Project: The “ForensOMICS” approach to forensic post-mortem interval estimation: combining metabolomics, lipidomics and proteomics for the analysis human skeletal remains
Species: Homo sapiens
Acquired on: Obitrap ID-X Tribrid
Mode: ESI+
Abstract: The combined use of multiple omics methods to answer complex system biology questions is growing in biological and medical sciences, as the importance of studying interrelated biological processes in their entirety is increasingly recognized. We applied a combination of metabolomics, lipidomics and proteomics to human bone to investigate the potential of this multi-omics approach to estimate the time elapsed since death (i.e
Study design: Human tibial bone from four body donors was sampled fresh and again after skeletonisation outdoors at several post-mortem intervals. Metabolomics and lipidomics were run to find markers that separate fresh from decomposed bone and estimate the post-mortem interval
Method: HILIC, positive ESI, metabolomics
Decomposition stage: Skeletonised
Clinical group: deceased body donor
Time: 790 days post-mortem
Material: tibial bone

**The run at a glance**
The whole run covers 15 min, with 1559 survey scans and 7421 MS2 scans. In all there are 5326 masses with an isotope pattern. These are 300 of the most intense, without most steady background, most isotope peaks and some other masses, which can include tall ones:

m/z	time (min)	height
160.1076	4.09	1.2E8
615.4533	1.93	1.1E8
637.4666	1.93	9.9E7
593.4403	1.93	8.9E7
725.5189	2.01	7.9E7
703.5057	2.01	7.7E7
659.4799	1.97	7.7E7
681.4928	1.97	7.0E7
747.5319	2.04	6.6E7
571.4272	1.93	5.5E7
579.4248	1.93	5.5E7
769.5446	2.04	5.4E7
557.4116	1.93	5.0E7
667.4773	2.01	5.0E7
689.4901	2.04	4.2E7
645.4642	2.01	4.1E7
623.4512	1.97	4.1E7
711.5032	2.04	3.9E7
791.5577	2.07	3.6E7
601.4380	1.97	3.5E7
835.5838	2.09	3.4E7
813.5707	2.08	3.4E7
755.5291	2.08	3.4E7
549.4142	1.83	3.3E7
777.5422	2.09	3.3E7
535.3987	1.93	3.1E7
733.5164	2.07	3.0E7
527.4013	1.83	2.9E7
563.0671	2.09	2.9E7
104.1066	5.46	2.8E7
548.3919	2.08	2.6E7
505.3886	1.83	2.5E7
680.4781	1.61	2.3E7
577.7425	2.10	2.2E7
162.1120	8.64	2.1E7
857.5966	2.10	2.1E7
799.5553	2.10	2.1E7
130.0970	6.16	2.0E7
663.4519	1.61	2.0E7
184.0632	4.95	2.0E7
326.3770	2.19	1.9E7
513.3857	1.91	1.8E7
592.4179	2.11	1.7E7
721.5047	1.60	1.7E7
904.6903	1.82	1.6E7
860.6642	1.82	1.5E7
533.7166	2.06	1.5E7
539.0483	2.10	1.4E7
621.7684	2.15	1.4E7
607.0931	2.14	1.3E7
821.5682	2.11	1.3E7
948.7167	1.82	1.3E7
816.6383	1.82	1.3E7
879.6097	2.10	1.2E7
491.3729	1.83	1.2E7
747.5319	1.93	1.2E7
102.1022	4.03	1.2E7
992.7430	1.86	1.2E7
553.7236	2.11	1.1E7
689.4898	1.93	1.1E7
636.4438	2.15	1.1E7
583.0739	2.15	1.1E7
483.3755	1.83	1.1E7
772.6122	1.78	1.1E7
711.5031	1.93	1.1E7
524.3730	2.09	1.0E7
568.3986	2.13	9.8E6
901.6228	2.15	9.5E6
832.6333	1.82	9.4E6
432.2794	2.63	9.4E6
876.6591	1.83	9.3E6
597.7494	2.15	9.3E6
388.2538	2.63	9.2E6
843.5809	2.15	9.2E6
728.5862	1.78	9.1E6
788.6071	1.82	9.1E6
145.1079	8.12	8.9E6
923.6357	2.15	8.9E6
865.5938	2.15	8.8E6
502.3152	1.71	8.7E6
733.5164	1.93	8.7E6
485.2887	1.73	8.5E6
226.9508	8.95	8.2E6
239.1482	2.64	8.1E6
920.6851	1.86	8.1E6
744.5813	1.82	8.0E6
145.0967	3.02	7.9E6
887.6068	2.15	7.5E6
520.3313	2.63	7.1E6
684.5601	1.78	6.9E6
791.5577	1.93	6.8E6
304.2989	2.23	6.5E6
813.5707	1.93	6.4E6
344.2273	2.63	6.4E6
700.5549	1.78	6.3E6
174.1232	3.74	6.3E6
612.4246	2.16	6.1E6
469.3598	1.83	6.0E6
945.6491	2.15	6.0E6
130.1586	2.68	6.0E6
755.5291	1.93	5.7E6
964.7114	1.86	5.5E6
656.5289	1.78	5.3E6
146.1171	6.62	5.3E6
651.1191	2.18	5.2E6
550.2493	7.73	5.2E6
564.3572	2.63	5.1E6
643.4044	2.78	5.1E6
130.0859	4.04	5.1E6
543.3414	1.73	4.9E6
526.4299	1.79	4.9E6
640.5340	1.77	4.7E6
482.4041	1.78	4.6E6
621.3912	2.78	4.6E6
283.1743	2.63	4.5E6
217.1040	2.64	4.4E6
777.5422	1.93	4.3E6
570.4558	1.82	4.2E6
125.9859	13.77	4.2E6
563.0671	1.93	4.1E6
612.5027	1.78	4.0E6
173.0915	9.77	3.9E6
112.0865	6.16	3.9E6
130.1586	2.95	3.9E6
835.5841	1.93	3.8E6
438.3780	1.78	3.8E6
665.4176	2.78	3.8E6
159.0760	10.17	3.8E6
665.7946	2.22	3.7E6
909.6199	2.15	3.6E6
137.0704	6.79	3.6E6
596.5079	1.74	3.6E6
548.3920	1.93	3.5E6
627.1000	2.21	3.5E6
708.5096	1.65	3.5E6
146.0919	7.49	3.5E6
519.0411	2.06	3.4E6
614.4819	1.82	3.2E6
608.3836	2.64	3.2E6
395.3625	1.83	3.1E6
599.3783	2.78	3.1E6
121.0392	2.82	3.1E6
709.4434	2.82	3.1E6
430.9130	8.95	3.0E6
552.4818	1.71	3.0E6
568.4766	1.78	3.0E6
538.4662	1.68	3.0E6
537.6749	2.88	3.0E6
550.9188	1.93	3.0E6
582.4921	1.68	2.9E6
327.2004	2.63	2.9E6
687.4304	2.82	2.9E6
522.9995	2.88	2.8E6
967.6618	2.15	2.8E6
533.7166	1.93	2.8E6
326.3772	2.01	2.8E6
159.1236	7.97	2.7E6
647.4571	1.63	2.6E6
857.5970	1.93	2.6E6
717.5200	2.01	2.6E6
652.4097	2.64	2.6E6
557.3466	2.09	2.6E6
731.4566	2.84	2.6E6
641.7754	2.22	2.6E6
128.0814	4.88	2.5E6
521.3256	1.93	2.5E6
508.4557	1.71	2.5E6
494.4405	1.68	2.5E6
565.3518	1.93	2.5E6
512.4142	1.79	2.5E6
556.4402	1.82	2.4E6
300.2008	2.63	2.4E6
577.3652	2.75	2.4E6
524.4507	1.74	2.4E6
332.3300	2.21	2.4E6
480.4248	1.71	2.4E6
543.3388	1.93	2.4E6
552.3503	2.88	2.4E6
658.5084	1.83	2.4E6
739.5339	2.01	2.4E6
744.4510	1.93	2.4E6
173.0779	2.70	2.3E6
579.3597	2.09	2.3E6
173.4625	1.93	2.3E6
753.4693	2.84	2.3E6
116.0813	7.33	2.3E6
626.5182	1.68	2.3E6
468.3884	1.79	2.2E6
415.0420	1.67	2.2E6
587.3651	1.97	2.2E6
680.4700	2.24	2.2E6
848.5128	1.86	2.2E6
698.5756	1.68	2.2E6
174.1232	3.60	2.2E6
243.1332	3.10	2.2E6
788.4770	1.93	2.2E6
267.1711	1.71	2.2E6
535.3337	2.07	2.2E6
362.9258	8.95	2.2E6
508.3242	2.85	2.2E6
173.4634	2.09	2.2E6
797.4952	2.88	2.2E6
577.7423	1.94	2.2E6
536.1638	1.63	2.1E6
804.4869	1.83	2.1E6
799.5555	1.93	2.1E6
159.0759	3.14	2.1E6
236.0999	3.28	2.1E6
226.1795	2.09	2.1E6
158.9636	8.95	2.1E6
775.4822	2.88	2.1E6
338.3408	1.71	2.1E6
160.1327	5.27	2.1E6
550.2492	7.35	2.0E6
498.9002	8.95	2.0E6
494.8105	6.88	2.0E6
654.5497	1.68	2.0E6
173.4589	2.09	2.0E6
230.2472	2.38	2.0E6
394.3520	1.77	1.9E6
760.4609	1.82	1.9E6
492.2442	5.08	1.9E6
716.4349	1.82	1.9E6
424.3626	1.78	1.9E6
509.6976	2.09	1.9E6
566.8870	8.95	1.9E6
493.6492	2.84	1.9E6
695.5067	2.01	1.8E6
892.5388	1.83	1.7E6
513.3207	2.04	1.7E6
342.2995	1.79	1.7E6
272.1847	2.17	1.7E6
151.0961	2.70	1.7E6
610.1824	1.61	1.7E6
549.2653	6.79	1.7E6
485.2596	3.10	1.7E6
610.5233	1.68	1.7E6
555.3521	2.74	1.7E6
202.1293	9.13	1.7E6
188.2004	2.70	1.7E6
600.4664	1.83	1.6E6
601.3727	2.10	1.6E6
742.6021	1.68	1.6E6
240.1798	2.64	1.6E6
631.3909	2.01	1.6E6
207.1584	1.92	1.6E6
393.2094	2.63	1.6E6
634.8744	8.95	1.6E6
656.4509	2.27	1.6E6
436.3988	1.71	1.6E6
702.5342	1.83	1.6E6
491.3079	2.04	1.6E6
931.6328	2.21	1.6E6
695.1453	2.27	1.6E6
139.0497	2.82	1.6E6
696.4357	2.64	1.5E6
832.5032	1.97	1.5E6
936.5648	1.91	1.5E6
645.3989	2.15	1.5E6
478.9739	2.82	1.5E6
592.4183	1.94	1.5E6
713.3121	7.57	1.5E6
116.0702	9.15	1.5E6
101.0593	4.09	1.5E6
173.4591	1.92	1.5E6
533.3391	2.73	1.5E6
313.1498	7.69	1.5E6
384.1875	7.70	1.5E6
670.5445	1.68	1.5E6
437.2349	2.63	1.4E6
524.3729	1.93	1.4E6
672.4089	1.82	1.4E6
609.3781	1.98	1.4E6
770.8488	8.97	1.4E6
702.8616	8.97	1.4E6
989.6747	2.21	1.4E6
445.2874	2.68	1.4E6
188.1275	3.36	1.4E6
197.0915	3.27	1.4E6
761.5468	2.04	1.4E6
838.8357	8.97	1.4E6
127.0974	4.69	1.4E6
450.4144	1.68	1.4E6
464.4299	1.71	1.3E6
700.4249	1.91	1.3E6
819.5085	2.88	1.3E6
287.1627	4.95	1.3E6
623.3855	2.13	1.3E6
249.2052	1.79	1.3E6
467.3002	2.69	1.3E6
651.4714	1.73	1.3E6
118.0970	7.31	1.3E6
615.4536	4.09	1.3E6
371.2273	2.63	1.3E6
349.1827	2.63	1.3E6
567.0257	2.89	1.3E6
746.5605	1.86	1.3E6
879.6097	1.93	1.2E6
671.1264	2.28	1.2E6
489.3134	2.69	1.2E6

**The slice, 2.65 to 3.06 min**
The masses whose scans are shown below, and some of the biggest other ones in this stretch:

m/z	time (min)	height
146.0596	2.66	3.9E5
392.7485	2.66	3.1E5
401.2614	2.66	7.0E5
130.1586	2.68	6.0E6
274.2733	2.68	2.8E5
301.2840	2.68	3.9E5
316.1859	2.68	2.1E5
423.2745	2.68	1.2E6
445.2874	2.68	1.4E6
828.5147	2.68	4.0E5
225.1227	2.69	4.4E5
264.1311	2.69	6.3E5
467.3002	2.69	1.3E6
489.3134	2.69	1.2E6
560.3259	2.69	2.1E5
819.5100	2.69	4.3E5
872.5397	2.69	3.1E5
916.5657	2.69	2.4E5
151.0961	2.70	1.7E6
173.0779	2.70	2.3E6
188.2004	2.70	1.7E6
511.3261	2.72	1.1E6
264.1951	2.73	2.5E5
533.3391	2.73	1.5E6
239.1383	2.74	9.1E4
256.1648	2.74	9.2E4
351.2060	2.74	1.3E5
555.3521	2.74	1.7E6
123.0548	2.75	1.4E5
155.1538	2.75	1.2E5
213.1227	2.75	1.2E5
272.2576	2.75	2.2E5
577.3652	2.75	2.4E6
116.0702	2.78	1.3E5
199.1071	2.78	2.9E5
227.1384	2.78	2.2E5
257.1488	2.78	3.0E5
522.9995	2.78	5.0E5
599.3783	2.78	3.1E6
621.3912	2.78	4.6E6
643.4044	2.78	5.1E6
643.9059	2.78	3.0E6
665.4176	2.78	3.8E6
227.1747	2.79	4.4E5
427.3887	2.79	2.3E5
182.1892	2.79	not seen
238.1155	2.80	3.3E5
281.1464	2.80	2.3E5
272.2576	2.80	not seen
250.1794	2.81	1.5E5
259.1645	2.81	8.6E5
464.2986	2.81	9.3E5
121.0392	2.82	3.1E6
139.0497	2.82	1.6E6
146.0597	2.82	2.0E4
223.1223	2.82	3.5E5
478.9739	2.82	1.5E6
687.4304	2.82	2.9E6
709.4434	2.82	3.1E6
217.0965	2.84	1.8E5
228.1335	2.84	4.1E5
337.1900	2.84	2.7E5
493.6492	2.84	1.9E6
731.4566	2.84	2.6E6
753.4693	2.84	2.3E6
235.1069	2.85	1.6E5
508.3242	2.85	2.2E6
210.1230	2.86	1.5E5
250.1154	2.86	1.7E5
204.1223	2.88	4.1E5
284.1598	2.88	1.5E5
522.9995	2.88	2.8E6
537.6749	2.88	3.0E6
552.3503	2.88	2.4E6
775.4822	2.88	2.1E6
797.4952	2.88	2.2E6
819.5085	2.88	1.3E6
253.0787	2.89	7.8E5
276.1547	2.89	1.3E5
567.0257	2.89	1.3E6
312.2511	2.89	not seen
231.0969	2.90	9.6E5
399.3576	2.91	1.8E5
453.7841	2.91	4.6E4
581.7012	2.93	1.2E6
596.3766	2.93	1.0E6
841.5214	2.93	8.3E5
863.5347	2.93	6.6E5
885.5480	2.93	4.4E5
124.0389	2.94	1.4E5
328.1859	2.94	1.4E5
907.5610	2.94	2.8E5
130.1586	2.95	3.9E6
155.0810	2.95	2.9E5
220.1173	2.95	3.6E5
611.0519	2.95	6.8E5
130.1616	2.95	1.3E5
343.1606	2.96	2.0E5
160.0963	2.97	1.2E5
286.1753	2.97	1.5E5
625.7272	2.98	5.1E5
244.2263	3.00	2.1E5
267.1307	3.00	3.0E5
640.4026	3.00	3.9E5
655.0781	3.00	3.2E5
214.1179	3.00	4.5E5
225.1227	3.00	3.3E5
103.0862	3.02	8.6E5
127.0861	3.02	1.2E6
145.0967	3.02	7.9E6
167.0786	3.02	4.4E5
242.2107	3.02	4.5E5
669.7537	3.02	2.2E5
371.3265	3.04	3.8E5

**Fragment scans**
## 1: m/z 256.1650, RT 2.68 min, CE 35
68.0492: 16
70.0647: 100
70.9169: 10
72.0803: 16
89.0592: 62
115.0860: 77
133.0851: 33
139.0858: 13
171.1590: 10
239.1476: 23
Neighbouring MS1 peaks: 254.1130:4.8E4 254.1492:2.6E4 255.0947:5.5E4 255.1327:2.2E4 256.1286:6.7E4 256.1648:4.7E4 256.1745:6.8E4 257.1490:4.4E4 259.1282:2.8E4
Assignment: Likely formula C12H21N3O3 ([M+H]+, ion C12H22N3O3+). (p = 0.90) Class: Carboxylic acids and derivatives. A better scan would help confirm this. The spectrum may be mixed.
Peaks:
  139.0858 = C7H11N2O+
  115.0860 = C5H11N2O+
  72.0803 = C4H10N+
  70.0647 = C4H8N+
  68.0492 = C4H6N+

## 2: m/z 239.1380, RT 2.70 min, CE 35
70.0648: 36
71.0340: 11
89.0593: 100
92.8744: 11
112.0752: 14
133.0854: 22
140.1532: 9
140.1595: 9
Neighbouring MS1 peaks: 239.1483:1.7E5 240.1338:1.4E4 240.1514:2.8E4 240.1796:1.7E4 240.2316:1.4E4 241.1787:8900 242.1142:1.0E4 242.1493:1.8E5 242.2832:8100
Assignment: Likely formula C12H18N2O3 ([M+H]+, ion C12H19N2O3+). (p = 0.72) The spectrum may be mixed.
Peaks:
  112.0752 = C6H10NO+
  70.0648 = C4H8N+
Ranked candidates for C12H18N2O3 [M+H]+:
  CC(=O)N1CCCC1C(=O)N1CCCC1C=O (46%)
  none of these (54%)

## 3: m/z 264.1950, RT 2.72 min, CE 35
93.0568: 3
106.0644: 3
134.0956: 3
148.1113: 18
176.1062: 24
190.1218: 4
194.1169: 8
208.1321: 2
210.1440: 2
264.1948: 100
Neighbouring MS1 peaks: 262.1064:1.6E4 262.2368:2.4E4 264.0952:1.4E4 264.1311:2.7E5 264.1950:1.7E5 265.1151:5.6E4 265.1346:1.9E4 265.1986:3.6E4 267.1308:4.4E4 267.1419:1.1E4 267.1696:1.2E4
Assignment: Likely formula C16H25NO2 ([M+H]+, ion C16H26NO2+). (p = 0.75) The spectrum may be mixed.
Peaks:
  264.1948 = C16H26NO2+ precursor
  208.1321 = C12H18NO2+ (loss of C4H8)
  194.1169 = C11H16NO2+ (loss of C5H10)
  190.1218 = C12H16NO+ (loss of C4H10O)
  176.1062 = C11H14NO+ (loss of C5H12O)
  148.1113 = C10H14N+
  134.0956 = C9H12N+
  106.0644 = C7H8N+
  93.0568 = C6H7N+•

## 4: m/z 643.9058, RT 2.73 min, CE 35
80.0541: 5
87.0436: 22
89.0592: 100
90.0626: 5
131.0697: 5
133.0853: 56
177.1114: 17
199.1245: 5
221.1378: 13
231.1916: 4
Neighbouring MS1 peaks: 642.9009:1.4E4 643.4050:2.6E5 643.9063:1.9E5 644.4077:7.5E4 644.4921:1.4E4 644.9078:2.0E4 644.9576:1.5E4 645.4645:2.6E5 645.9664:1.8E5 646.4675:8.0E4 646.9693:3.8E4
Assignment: No confident match or formula. The spectrum may be mixed.

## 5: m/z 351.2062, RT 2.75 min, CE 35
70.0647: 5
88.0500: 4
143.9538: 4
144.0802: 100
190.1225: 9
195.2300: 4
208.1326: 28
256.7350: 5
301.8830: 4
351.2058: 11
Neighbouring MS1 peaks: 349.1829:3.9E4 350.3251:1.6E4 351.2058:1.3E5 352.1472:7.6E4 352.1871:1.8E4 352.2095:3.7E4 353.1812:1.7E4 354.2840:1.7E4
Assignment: Best ion formula, uncertain: C22H27N2O2+. (p = 0.74).
Peaks:
  351.2058 = C22H27N2O2+ precursor
  208.1326 = C12H18NO2+
  190.1225 = C12H16NO+
  144.0802 = C10H10N+
  70.0647 = C4H8N+

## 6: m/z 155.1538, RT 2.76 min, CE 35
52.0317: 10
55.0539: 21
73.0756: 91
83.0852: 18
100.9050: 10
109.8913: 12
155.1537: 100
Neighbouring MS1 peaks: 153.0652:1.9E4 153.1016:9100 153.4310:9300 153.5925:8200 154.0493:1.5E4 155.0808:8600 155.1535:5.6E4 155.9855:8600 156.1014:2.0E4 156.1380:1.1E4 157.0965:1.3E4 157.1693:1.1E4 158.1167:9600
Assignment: Likely formula C9H18N2 ([M+H]+, ion C9H19N2+). (p = 0.85). Class: Organonitrogen compounds.
Peaks:
  155.1537 = C9H19N2+ precursor
  83.0852 = C6H11+ (loss of C3H8N2)
  73.0756 = C3H9N2+ (loss of C6H10)
  55.0539 = C4H7+
Ranked candidates for C9H18N2 [M+H]+:
  N'-cyclohexyl-N,N-dimethylmethanimidamide, CN(C)C=NC1CCCCC1 (6%)
  N'-cyclohexylpropanimidamide, CCC(N)=NC1CCCCC1 (4%)
  N-cyclohexyl-N,N'-dimethylmethanimidamide, CN=CN(C)C1CCCCC1 (3%)
  none of these (87%)

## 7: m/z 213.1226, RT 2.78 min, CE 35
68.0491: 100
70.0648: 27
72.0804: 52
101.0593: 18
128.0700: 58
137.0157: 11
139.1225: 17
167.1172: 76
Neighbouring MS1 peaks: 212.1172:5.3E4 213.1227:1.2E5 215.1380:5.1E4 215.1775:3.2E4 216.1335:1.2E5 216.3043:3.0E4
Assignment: Likely formula C10H16N2O3 ([M+H]+, ion C10H17N2O3+). (p = 0.76). Class: Carboxylic acids and derivatives.
Peaks:
  167.1172 = C9H15N2O+ (loss of CH2O2)
  139.1225 = C8H15N2+ (loss of C2H2O3)
  128.0700 = C6H10NO2+ (loss of C4H7NO)
  101.0593 = C5H9O2+
  72.0804 = C4H10N+
  70.0648 = C4H8N+
  68.0491 = C4H6N+

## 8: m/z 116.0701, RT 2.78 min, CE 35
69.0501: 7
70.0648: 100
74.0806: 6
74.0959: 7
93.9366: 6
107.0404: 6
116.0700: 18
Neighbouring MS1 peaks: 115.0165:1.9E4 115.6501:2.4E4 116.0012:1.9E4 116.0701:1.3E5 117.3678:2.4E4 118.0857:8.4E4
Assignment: [M+H]+ of C5H9NO2; best candidate, uncertain: Proline, O=C(O)C1CCCN1. (p = 0.52). Class: Carboxylic acids and derivatives.
Peaks:
  116.0700 = C5H10NO2+ precursor
  70.0648 = C4H8N+ (loss of CH2O2)
Ranked candidates for C5H9NO2 [M+H]+:
  Proline, O=C(O)C1CCCN1 (52%)
  none of these (48%)

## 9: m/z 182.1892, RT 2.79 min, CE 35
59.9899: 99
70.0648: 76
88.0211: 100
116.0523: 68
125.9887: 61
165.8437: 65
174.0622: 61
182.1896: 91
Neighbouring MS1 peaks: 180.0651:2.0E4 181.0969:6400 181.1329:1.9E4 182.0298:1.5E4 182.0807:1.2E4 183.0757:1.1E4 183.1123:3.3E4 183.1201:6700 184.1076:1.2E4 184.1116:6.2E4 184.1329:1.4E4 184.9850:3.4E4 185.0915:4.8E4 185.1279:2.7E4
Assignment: Best ion formula, uncertain: C12H24N+. A better scan would help confirm this. Some main peaks are unassigned, so the spectrum may be mixed.

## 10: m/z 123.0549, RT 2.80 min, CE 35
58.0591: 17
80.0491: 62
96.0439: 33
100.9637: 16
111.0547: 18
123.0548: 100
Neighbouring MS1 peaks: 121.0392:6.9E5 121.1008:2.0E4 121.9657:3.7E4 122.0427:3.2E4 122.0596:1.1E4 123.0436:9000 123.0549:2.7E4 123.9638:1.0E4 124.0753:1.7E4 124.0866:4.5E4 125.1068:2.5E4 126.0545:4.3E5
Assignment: [M+H]+ of C6H6N2O; a weak lead is Isonicotinamide, NC(=O)c1ccncc1 or something close to it. (p = 0.53).
Peaks:
  123.0548 = C6H7N2O+ precursor
  96.0439 = C5H6NO+ (loss of HCN)
  80.0491 = C5H6N+ (loss of HNCO)

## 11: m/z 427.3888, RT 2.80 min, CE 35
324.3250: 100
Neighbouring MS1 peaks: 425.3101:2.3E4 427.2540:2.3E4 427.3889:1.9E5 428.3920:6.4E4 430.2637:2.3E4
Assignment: [M+H]+ of C25H50N2O3; a weak lead is carboxymethyl-dimethyl-[3-(octadecanoylamino)propyl]azanium, CCCCCCCCCCCCCCCCCC(=O)NCCC[N+](C)(C)CC(=O)[O-] or something close to it. (p = 0.53). Class: Carboxylic acids and derivatives.
Peaks:
  324.3250 = C21H42NO+

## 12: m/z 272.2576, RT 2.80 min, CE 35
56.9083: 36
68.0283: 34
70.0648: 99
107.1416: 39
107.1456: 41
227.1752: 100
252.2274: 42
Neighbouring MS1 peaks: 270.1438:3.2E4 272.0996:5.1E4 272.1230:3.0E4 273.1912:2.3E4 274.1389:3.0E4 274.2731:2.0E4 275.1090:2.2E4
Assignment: Best ion formula, uncertain: C16H34NO2+. Some main peaks are unassigned, so the spectrum may be mixed.

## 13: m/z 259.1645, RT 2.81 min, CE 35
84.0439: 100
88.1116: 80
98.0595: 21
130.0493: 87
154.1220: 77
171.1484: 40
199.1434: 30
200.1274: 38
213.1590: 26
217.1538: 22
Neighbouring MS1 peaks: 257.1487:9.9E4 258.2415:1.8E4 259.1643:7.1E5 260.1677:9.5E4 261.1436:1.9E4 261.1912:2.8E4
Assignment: Likely formula C12H22N2O4 ([M+H]+, ion C12H23N2O4+). (p = 0.99). Class: Carboxylic acids and derivatives.
Peaks:
  217.1538 = C10H21N2O3+ (loss of C2H2O)
  213.1590 = C11H21N2O2+ (loss of CH2O2)
  200.1274 = C10H18NO3+ (loss of C2H5NO)
  199.1434 = C10H19N2O2+ (loss of C2H4O2)
  171.1484 = C9H19N2O+ (loss of C3H4O3)
  154.1220 = C9H16NO+
  130.0493 = C5H8NO3+
  98.0595 = C5H8NO+
  88.1116 = C5H14N+
  84.0439 = C4H6NO+
Ranked candidates for C12H22N2O4 [M+H]+:
  CCCCCNC(=O)CCC(NC(C)=O)C(=O)O (in silico) (9%)
  CC(=O)NC(CCC(=O)NCCC(C)C)C(=O)O (in silico) (4%)
  none of these (87%)

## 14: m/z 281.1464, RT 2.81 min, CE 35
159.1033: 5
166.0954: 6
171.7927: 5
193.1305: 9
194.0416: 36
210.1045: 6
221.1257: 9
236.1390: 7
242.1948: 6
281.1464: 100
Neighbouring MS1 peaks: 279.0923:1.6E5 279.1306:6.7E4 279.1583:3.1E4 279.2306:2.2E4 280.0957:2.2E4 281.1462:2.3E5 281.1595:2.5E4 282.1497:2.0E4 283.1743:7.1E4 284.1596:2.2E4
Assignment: Elutes with scan 13, and together they fit one molecule, C12H22N2O4, as [M+H]+ there and [M+Na]+ here. So this ion is probably C12H22N2NaO4+.
Peaks:
  281.1464 = C12H22N2NaO4+ precursor
  221.1257 = C10H18N2NaO2+ (loss of C2H4O2)
  194.0416 = C7H9NNaO4+ (loss of C5H13N)
  193.1305 = C9H18N2NaO+ (loss of C3H4O3)
  159.1033 = C11H13N+•

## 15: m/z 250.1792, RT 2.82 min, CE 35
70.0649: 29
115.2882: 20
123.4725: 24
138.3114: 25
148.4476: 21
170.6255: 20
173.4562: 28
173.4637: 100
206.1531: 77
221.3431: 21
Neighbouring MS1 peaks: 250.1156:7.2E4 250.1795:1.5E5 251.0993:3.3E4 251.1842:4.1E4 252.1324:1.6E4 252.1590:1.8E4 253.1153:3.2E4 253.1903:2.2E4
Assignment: Composition C15H24NO2+; not identified further. A better scan would help confirm this. Some main peaks are unassigned, so the spectrum may be mixed.

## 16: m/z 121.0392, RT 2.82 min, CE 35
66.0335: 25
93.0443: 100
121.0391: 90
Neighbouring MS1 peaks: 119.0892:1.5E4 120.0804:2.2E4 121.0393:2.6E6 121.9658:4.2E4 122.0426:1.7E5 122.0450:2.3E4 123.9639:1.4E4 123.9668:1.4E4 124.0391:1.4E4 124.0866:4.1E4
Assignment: Composition C6H5N2O+; not identified further. (p = 1.00).
Peaks:
  121.0391 = C6H5N2O+ precursor
  93.0443 = C5H5N2+ (loss of CO)
  66.0335 = C4H4N+ (loss of C2HNO)

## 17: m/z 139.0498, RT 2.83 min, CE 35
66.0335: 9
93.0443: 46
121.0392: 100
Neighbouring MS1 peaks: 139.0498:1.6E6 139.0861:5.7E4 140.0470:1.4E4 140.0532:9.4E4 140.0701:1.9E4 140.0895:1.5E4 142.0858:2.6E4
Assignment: Likely formula C6H6N2O2 ([M+H]+, ion C6H7N2O2+). (p = 1.00).
Peaks:
  121.0392 = C6H5N2O+ (loss of H2O)
  93.0443 = C5H5N2+ (loss of CH2O2)
  66.0335 = C4H4N+ (loss of C2H3NO2)
Ranked candidates for C6H6N2O2 [M+H]+:
  Urocanic acid, O=C(O)C=Cc1cnc[nH]1 (24%)
  2-aminonicotinic acid, Nc1ncccc1C(=O)O (9%)
  none of these (67%)

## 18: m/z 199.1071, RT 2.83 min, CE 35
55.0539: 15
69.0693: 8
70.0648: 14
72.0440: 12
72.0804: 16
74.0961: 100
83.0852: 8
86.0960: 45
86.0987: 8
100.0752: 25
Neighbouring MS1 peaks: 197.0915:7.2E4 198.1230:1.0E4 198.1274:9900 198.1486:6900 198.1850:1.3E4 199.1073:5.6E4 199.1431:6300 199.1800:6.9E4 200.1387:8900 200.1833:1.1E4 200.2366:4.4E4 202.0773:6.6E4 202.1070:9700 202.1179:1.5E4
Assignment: Likely formula C9H14N2O3 ([M+H]+, ion C9H15N2O3+). (p = 0.74) The spectrum may be mixed.
Peaks:
  100.0752 = C5H10NO+ (loss of C4H5NO2)
  86.0960 = C5H12N+
  83.0852 = C6H11+
  74.0961 = C4H12N+
  72.0804 = C4H10N+
  72.0440 = C3H6NO+
  70.0648 = C4H8N+
  69.0693 = C5H9+
  55.0539 = C4H7+

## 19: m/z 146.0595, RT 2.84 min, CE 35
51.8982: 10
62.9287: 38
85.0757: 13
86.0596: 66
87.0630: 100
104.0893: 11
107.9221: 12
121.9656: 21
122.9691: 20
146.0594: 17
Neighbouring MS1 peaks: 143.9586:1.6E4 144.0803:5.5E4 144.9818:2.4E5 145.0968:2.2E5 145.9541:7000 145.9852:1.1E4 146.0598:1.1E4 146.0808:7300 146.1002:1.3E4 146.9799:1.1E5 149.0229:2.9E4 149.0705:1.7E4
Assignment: Best ion formula, uncertain: C9H8NO+. Possibly formed in the source. Some main peaks are unassigned, so the spectrum may be mixed. The spectrum may be mixed.

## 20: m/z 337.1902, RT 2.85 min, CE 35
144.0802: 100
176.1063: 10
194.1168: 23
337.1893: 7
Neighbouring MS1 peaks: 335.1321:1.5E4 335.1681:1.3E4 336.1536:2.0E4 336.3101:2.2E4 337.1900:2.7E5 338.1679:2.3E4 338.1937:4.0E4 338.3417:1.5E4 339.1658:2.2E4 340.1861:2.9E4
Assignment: Composition C21H25N2O2+; not identified further. (p = 0.97).
Peaks:
  337.1893 = C21H25N2O2+ precursor
  194.1168 = C11H16NO2+
  176.1063 = C11H14NO+
  144.0802 = C10H10N+

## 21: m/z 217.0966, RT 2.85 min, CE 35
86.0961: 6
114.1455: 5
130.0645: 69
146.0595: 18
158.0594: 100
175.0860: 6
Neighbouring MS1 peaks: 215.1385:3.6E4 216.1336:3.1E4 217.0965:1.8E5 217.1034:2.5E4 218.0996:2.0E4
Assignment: Composition C12H13N2O2+; not identified further. (p = 1.00).
Peaks:
  175.0860 = C10H11N2O+ (loss of C2H2O)
  158.0594 = C10H8NO+ (loss of C2H5NO)
  146.0595 = C9H8NO+ (loss of C3H5NO)
  130.0645 = C9H8N+ (loss of C3H5NO2)
Ranked candidates:
  N-[2-(2-oxoindol-3-yl)ethyl]acetamide, CC(=O)NCCC1=c2ccccc2=NC1=O as [M+H]+ (9%)
  N-acetyl-2-(1H-indol-3-yl)acetamide, CC(=O)NC(=O)Cc1c[nH]c2ccccc12 as [M+H]+ (6%)
  CC(=O)N(C=O)Cc1c[nH]c2ccccc12 as [M+H]+ (in silico) (6%)
  N-(1H-indol-3-ylmethyl)-2-oxopropanamide, CC(=O)C(=O)NCc1c[nH]c2ccccc12 as [M+H]+ (5%)
  Bacilsubteramide A, CC(=O)NCCC1(O)C(=O)Nc2ccccc21 as [M+H-H2O]+ (4%)
  none of these (70%)

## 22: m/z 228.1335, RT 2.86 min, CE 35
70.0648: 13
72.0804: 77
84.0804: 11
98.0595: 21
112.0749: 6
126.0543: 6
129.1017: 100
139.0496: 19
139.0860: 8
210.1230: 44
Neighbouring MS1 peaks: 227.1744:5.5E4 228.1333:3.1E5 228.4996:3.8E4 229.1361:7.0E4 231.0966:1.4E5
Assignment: Likely formula C10H17N3O3 ([M+H]+, ion C10H18N3O3+). (p = 0.89). Class: Carboxylic acids and derivatives.
Peaks:
  210.1230 = C10H16N3O2+ (loss of H2O)
  139.0860 = C7H11N2O+ (loss of C3H7NO2)
  139.0496 = C6H7N2O2+ (loss of C4H11NO)
  129.1017 = C6H13N2O+ (loss of C4H5NO2)
  126.0543 = C6H8NO2+
  112.0749 = C6H10NO+
  98.0595 = C5H8NO+
  84.0804 = C5H10N+
  72.0804 = C4H10N+
  70.0648 = C4H8N+

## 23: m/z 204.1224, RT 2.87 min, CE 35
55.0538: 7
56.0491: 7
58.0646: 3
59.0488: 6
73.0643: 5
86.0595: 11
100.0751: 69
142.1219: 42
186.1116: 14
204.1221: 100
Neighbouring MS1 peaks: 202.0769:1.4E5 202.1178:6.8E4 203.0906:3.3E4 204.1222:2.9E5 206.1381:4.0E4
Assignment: Composition C9H18NO4+; not identified further. (p = 1.00).
Peaks:
  204.1221 = C9H18NO4+ precursor
  186.1116 = C9H16NO3+ (loss of H2O)
  142.1219 = C8H16NO+ (loss of CH2O3)
  100.0751 = C5H10NO+
  86.0595 = C4H8NO+
  73.0643 = C4H9O+
  59.0488 = C3H7O+
  58.0646 = C3H8N+
  56.0491 = C3H6N+
  55.0538 = C4H7+

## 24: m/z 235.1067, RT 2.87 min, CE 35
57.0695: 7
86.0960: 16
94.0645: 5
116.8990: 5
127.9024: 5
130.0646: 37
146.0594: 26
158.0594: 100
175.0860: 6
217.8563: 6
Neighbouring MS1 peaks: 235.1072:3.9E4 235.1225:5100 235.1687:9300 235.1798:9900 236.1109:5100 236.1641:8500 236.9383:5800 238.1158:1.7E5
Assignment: [M+H]+ of C12H14N2O3; best candidate, uncertain: Bacilsubteramide A, CC(=O)NCCC1(O)C(=O)Nc2ccccc21. (p = 0.64). Class: Indoles and derivatives.
Peaks:
  175.0860 = C10H11N2O+ (loss of C2H4O2)
  158.0594 = C10H8NO+ (loss of C2H7NO2)
  146.0594 = C9H8NO+ (loss of C3H7NO2)
  130.0646 = C9H8N+
  94.0645 = C6H8N+
  57.0695 = C4H9+
Ranked candidates for C12H14N2O3 [M+H]+:
  Bacilsubteramide A, CC(=O)NCCC1(O)C(=O)Nc2ccccc21 (64%)
  none of these (36%)

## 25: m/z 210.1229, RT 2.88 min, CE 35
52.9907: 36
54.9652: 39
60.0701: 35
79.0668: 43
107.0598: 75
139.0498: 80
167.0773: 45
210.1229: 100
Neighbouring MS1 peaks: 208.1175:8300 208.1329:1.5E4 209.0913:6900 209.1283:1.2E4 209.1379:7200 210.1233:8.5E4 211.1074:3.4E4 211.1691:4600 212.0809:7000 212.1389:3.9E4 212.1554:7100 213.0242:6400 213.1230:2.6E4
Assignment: Appears at about the same time as scan 22, which has this ion among its fragments, so it may be a piece broken off in the ion source. From this scan alone: Composition C10H16N3O2+; not identified further. A better scan would help confirm this.

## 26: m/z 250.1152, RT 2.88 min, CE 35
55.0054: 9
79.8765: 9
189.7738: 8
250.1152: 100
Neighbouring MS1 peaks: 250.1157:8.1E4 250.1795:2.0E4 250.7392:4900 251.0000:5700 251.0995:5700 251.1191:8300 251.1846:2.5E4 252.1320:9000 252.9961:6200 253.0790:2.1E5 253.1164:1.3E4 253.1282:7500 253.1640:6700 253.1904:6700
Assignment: Comes out with scan 22, and the two masses fit one molecule, C10H17N3O3, as [M+H]+ there and [M+Na]+ here. The ion is then C10H17N3NaO3+.

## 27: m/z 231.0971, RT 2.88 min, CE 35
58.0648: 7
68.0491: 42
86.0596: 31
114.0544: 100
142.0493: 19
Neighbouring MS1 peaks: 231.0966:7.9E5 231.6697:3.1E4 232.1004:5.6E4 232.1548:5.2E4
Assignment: Composition C9H15N2O5+; not identified further. (p = 1.00). Class: Carboxylic acids and derivatives.
Peaks:
  142.0493 = C6H8NO3+ (loss of C3H7NO2)
  114.0544 = C5H8NO2+
  86.0596 = C4H8NO+
  68.0491 = C4H6N+
  58.0648 = C3H8N+

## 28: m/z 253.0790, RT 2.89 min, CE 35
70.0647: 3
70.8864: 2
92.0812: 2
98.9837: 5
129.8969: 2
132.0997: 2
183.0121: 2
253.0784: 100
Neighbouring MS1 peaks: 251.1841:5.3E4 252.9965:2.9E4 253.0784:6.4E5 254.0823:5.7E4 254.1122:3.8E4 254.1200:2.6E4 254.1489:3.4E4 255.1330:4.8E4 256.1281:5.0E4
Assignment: Likely formula C9H14N2O5 ([M+Na]+, ion C9H14N2NaO5+). (p = 0.91). Class: Carboxylic acids and derivatives. This ion alone may not settle the call.
Peaks:
  253.0784 = C9H14N2NaO5+ precursor
  70.0647 = C4H8N+

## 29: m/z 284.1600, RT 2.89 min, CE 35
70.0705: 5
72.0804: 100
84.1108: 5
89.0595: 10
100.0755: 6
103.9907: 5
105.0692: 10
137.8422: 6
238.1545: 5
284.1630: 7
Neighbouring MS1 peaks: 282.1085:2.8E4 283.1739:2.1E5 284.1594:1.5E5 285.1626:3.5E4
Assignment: Best ion formula, uncertain: C13H22N3O4+. (p = 0.86).
Peaks:
  238.1545 = C12H20N3O2+ (loss of CH2O2)
  105.0692 = C8H9+
  100.0755 = C5H10NO+
  89.0595 = C4H9O2+
  72.0804 = C4H10N+

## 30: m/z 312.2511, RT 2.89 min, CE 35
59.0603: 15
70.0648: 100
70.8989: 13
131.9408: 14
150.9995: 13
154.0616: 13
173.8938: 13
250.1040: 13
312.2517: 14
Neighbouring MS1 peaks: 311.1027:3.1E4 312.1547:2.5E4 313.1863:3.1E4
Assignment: Unknown.

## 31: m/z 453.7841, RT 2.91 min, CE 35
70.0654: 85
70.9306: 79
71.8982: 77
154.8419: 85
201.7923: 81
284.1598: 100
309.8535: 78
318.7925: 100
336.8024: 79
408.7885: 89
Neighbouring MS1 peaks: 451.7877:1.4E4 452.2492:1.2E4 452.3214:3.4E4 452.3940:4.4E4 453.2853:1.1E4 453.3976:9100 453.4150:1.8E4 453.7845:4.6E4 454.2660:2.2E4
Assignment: Reads as inorganic or metal-containing ion. (p = 0.65) The spectrum may be mixed.

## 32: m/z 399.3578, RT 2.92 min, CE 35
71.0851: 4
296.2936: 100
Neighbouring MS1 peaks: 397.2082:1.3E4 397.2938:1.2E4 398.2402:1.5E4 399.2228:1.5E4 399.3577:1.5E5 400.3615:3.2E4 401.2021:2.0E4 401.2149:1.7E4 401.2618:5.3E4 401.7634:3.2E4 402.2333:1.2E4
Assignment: Likely pendecamaine, CCCCCCCCCCCCCCCC(=O)NCCC[N+](C)(C)CC(=O)[O-] or a close isomer (C23H46N2O3, [M+H]+). (p = 0.81). Class: Carboxylic acids and derivatives.
Peaks:
  296.2936 = C19H38NO+
  71.0851 = C5H11+

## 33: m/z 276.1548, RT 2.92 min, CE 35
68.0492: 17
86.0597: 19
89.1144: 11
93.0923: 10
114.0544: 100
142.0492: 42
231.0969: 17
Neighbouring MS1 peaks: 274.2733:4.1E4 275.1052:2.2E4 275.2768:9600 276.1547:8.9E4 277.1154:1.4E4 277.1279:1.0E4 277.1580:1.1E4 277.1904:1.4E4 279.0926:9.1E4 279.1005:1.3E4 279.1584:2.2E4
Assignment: Best ion formula, uncertain: C11H22N3O5+. (p = 0.64). Class: Carboxylic acids and derivatives.
Peaks:
  231.0969 = C9H15N2O5+ (loss of C2H7N)
  142.0492 = C6H8NO3+
  114.0544 = C5H8NO2+
  86.0597 = C4H8NO+
  68.0492 = C4H6N+

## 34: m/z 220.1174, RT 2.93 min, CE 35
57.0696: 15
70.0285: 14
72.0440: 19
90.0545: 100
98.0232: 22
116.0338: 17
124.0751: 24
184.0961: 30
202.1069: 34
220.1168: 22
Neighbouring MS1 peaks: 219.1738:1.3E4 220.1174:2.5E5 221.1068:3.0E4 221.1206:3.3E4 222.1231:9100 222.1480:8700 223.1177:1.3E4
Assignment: [M+H]+ of pantothenic acid (C9H17NO5); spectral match. CC(C)(CO)C(O)C(=O)NCCC(=O)O Stereochemistry is not determined. Belongs to Organooxygen compounds.
Peaks:
  220.1168 = C9H18NO5+ precursor
  202.1069 = C9H16NO4+ (loss of H2O)
  184.0961 = C9H14NO3+ (loss of 2 H2O)
  124.0751 = C7H10NO+
  116.0338 = C4H6NO3+ (*C(=O)NCCC(=O)O)
  98.0232 = C4H4NO2+
  90.0545 = C3H8NO2+
  72.0440 = C3H6NO+
  70.0285 = C3H4NO+
  57.0696 = C4H9+

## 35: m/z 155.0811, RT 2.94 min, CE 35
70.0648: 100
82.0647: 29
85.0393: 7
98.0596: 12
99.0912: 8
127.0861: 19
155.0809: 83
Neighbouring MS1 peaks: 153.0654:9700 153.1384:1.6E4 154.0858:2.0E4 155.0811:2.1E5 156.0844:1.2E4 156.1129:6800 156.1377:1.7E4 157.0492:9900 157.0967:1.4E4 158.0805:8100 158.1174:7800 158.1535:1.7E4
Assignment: Composition C7H11N2O2+; not identified further. (p = 1.00). Class: Carboxylic acids and derivatives.
Peaks:
  155.0809 = C7H11N2O2+ precursor
  127.0861 = C6H11N2O+ (loss of CO)
  99.0912 = C5H11N2+ (loss of C2O2)
  98.0596 = C5H8NO+ (loss of C2H3NO)
  85.0393 = C3H5N2O+ (loss of C4H6O)
  82.0647 = C5H8N+ (loss of C2H3NO2)
  70.0648 = C4H8N+ (loss of C3H3NO2)

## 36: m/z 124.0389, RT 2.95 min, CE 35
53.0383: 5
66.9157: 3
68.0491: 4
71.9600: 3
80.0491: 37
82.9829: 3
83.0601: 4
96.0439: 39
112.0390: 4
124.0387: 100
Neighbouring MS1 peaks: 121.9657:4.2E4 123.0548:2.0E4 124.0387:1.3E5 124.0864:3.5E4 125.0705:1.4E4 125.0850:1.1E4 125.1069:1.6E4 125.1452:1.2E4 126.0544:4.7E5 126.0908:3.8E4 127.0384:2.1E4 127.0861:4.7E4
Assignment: Composition C6H6NO2+; not identified further. (p = 1.00). Class: Pyridines and derivatives.
Peaks:
  124.0387 = C6H6NO2+ precursor
  96.0439 = C5H6NO+ (loss of CO)
  80.0491 = C5H6N+ (loss of CO2)
  68.0491 = C4H6N+ (loss of C2O2)
  53.0383 = C4H5+ (loss of C2HNO2)

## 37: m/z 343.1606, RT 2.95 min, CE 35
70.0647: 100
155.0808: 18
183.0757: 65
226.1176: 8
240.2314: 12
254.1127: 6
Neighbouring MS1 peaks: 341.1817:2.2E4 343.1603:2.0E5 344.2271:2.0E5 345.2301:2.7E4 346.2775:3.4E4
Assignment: Composition C14H23N4O6+; not identified further. (p = 0.92).
Peaks:
  254.1127 = C11H16N3O4+ (loss of C3H7NO2)
  226.1176 = C10H16N3O3+
  183.0757 = C8H11N2O3+
  155.0808 = C7H11N2O2+
  70.0647 = C4H8N+

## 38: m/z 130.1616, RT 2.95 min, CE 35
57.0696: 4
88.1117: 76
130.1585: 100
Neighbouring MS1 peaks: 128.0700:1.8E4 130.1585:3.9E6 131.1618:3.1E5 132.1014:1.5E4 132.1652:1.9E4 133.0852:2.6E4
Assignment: No annotation. The spectrum may be mixed.

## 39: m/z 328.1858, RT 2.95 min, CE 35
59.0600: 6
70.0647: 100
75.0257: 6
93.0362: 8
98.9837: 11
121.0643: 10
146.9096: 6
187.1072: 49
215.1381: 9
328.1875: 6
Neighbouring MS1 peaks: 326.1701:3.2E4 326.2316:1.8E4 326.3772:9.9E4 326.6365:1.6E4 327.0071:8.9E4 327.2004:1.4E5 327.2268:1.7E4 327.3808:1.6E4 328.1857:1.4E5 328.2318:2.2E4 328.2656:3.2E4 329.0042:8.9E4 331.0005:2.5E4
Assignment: Likely formula C15H25N3O5 ([M+H]+, ion C15H26N3O5+). (p = 0.93).
Peaks:
  328.1875 = C15H26N3O5+ precursor
  215.1381 = C10H19N2O3+
  187.1072 = C8H15N2O3+
  121.0643 = C8H9O+
  70.0647 = C4H8N+
  59.0600 = C2H7N2+

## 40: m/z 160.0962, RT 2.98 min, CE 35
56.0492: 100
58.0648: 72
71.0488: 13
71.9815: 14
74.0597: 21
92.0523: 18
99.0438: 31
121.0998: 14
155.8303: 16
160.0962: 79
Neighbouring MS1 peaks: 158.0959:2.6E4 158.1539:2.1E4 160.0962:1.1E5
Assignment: Likely formula C7H13NO3 ([M+H]+, ion C7H14NO3+). (p = 0.95).
Peaks:
  160.0962 = C7H14NO3+ precursor
  99.0438 = C5H7O2+ (loss of C2H7NO)
  74.0597 = C3H8NO+ (loss of C4H6O2)
  71.0488 = C4H7O+ (loss of C3H7NO2)
  58.0648 = C3H8N+
  56.0492 = C3H6N+

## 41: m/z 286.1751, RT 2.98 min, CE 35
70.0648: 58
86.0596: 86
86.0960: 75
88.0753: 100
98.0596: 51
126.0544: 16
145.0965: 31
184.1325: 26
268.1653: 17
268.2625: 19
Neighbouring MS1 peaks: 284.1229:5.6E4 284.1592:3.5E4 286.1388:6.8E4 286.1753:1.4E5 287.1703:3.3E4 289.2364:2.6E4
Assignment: Likely formula C13H23N3O4 ([M+H]+, ion C13H24N3O4+). (p = 0.76).
Peaks:
  268.1653 = C13H22N3O3+ (loss of H2O)
  184.1325 = C10H18NO2+
  145.0965 = C6H13N2O2+
  126.0544 = C6H8NO2+
  98.0596 = C5H8NO+
  88.0753 = C4H10NO+
  86.0960 = C5H12N+
  86.0596 = C4H8NO+
  70.0648 = C4H8N+

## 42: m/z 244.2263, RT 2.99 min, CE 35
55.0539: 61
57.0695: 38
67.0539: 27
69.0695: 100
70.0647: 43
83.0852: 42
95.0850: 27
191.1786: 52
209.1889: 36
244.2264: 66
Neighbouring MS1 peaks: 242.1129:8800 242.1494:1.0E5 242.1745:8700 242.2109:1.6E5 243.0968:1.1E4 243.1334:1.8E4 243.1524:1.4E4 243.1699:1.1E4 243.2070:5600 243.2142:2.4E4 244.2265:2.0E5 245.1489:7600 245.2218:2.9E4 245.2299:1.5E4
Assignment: Composition C14H30NO2+; not identified further. (p = 1.00).
Peaks:
  244.2264 = C14H30NO2+ precursor
  209.1889 = C14H25O+ (loss of H2O + NH3)
  191.1786 = C14H23+ (loss of 2 H2O + NH3)
  95.0850 = C7H11+
  83.0852 = C6H11+
  70.0647 = C4H8N+
  69.0695 = C5H9+
  67.0539 = C5H7+
  57.0695 = C4H9+
  55.0539 = C4H7+

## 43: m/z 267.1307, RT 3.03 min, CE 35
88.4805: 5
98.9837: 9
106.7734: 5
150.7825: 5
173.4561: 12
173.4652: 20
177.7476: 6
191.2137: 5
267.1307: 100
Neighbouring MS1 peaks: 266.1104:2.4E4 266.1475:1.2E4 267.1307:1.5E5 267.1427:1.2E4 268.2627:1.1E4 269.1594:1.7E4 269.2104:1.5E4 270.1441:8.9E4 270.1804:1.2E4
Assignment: Best ion formula, uncertain: C11H20N2NaO4+. A better scan would help confirm this.

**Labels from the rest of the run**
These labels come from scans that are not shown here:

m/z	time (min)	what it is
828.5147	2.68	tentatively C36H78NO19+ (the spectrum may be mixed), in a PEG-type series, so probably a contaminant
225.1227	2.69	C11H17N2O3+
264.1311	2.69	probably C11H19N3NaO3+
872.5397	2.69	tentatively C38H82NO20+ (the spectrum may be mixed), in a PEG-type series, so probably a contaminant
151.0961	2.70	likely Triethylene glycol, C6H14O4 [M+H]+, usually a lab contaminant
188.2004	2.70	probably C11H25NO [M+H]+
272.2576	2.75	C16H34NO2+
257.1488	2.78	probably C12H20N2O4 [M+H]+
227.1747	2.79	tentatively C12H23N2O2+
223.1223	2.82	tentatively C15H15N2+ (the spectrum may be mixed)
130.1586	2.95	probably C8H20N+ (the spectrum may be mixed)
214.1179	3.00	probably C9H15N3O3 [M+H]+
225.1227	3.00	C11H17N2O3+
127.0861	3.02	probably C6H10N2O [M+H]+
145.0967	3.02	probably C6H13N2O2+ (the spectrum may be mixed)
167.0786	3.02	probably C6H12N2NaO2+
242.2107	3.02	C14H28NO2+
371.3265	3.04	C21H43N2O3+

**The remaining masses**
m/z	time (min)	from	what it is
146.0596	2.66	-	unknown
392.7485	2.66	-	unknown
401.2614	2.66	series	probably a PEG-type polymer or detergent, in a series with steps of C2H4O
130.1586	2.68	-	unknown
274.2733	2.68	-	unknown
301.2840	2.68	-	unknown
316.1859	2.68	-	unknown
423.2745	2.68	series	probably a PEG-type polymer or detergent, in a series with steps of C2H4O
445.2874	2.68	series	probably a PEG-type polymer or detergent, in a series with steps of C2H4O
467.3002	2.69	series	probably a PEG-type polymer or detergent, in a series with steps of C2H4O
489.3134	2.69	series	probably a PEG-type polymer or detergent, in a series with steps of C2H4O
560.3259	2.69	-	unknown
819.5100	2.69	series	probably a PEG-type polymer or detergent, in a series with steps of C2H4O
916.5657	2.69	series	probably a PEG-type polymer or detergent, in a series with steps of C2H4O
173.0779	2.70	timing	probably [M+Na]+ of the molecule that gives 151.0961 (likely Triethylene glycol), usually a lab contaminant
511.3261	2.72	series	probably a PEG-type polymer or detergent, in a series with steps of C2H4O
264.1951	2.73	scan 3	probably C16H25NO2 [M+H]+ (the spectrum may be mixed)
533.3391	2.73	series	probably a PEG-type polymer or detergent, in a series with steps of C2H4O
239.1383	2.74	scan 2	probably C12H18N2O3 [M+H]+ (the spectrum may be mixed)
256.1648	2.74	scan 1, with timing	probably [M+NH4]+ of the molecule that gives 239.1383 (C12H18N2O3)
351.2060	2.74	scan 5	tentatively C22H27N2O2+
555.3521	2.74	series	probably a PEG-type polymer or detergent, in a series with steps of C2H4O
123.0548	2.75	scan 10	tentatively Isonicotinamide or an isomer, C6H6N2O [M+H]+
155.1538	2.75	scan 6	probably C9H18N2 [M+H]+
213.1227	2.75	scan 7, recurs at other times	probably C10H16N2O3 [M+H]+ (perhaps background, or a peak's tail)
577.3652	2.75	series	probably a PEG-type polymer or detergent, in a series with steps of C2H4O
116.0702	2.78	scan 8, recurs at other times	tentatively Proline, C5H9NO2 [M+H]+ (perhaps background, or a peak's tail)
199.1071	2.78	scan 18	probably C9H14N2O3 [M+H]+ (the spectrum may be mixed)
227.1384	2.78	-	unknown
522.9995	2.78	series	probably a PEG-type polymer or detergent, in a series with steps of C2H4O
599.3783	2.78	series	probably a PEG-type polymer or detergent, in a series with steps of C2H4O
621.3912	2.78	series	probably a PEG-type polymer or detergent, in a series with steps of C2H4O
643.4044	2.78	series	probably a PEG-type polymer or detergent, in a series with steps of C2H4O
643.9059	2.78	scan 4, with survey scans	probably an isotope peak of 643.4044
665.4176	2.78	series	probably a PEG-type polymer or detergent, in a series with steps of C2H4O
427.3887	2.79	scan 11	tentatively carboxymethyl-dimethyl-[3-(octadecanoylamino)propyl]azanium or an isomer, C25H50N2O3 [M+H]+, usually a lab contaminant
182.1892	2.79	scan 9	tentatively C12H24N+ (the spectrum may be mixed) (not in the survey scan, so doubtful)
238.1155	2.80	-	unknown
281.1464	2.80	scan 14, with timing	probably [M+Na]+ of the molecule that gives 259.1645 (C12H22N2O4)
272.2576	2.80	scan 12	tentatively C16H34NO2+ (the spectrum may be mixed) (not in the survey scan, so doubtful)
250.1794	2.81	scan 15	probably C15H24NO2+ (the spectrum may be mixed)
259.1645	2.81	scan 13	probably C12H22N2O4 [M+H]+
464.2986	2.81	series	probably a PEG-type polymer or detergent, in a series with steps of C2H4O
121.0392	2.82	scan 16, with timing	probably [M+H-H2O]+ of the molecule that gives 139.0497 (C6H6N2O2)
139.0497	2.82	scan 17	probably C6H6N2O2 [M+H]+
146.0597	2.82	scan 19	tentatively C9H8NO+ (the spectrum may be mixed)
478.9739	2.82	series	probably a PEG-type polymer or detergent, in a series with steps of C2H4O
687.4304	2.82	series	probably a PEG-type polymer or detergent, in a series with steps of C2H4O
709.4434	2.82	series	probably a PEG-type polymer or detergent, in a series with steps of C2H4O
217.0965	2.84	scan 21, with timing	probably [M+H-H2O]+ of the molecule that gives 235.1069 (tentatively Bacilsubteramide A)
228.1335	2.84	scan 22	probably C10H17N3O3 [M+H]+
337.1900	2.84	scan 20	C21H25N2O2+
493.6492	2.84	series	probably a PEG-type polymer or detergent, in a series with steps of C2H4O
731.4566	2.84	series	probably a PEG-type polymer or detergent, in a series with steps of C2H4O
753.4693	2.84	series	probably a PEG-type polymer or detergent, in a series with steps of C2H4O
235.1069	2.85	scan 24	tentatively Bacilsubteramide A, C12H14N2O3 [M+H]+
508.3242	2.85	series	probably a PEG-type polymer or detergent, in a series with steps of C2H4O
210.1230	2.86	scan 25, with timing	C10H16N3O2+, probably an in-source fragment of the molecule that gives 228.1335 (C10H17N3O3)
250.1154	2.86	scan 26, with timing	probably [M+Na]+ of the molecule that gives 228.1335 (C10H17N3O3)
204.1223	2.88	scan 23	C9H18NO4+
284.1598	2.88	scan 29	tentatively C13H22N3O4+
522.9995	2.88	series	probably a PEG-type polymer or detergent, in a series with steps of C2H4O
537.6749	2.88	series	probably a PEG-type polymer or detergent, in a series with steps of C2H4O
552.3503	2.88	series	probably a PEG-type polymer or detergent, in a series with steps of C2H4O
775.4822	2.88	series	probably a PEG-type polymer or detergent, in a series with steps of C2H4O
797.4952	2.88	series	probably a PEG-type polymer or detergent, in a series with steps of C2H4O
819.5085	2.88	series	probably a PEG-type polymer or detergent, in a series with steps of C2H4O
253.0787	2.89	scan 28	probably C9H14N2O5 [M+Na]+
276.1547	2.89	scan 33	tentatively C11H22N3O5+
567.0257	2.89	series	probably a PEG-type polymer or detergent, in a series with steps of C2H4O
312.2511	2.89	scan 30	unknown
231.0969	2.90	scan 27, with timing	probably [M+H]+ of the molecule that gives 253.0787 (C9H14N2O5)
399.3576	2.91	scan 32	likely pendecamaine or an isomer, C23H46N2O3 [M+H]+, usually a lab contaminant
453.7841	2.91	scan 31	probably an inorganic or metal-containing ion
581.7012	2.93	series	probably a PEG-type polymer or detergent, in a series with steps of C2H4O
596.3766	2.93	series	probably a PEG-type polymer or detergent, in a series with steps of C2H4O
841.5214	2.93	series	probably a PEG-type polymer or detergent, in a series with steps of C2H4O
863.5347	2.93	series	probably a PEG-type polymer or detergent, in a series with steps of C2H4O
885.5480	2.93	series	probably a PEG-type polymer or detergent, in a series with steps of C2H4O
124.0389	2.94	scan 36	C6H6NO2+
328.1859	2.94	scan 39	probably C15H25N3O5 [M+H]+
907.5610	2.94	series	probably a PEG-type polymer or detergent, in a series with steps of C2H4O
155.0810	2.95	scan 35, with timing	C7H11N2O2+, probably an in-source fragment of the molecule that gives 343.1606 (C14H23N4O6+)
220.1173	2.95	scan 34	putatively pantothenic acid, C9H17NO5 [M+H]+
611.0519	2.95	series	probably a PEG-type polymer or detergent, in a series with steps of C2H4O
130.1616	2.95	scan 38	unknown
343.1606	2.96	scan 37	C14H23N4O6+
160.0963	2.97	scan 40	probably C7H13NO3 [M+H]+
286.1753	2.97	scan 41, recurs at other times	probably C13H23N3O4 [M+H]+ (perhaps background, or a peak's tail)
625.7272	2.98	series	probably a PEG-type polymer or detergent, in a series with steps of C2H4O
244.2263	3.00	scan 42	C14H30NO2+
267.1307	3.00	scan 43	tentatively C11H20N2NaO4+
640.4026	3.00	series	probably a PEG-type polymer or detergent, in a series with steps of C2H4O
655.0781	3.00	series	probably a PEG-type polymer or detergent, in a series with steps of C2H4O
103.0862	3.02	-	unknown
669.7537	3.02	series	probably a PEG-type polymer or detergent, in a series with steps of C2H4O

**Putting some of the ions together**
- At 2.70 min, 2 masses probably come from one molecule, likely Triethylene glycol (C6H14O4), usually a lab contaminant: 151.0961 [M+H]+ and 173.0779 [M+Na]+.
- At 2.74 min, 2 masses probably come from one molecule, C12H18N2O3: 239.1383 [M+H]+ and 256.1648 [M+NH4]+.
- At 2.81 min, 2 masses probably come from one molecule, C12H22N2O4: 259.1645 [M+H]+ and 281.1464 [M+Na]+.
- At 2.82 min, 2 masses probably come from one molecule, C6H6N2O2: 139.0497 [M+H]+ and 121.0392 [M+H-H2O]+.
- At 2.84 min, 3 masses probably come from one molecule, C10H17N3O3: 228.1335 [M+H]+, 250.1154 [M+Na]+ and 210.1230 fragment.
- At 2.85 min, 2 masses probably come from one molecule, tentatively Bacilsubteramide A (C12H14N2O3): 235.1069 [M+H]+ and 217.0965 [M+H-H2O]+.
- At 2.89 min, 2 masses probably come from one molecule, C9H14N2O5: 253.0787 [M+Na]+ and 231.0969 [M+H]+.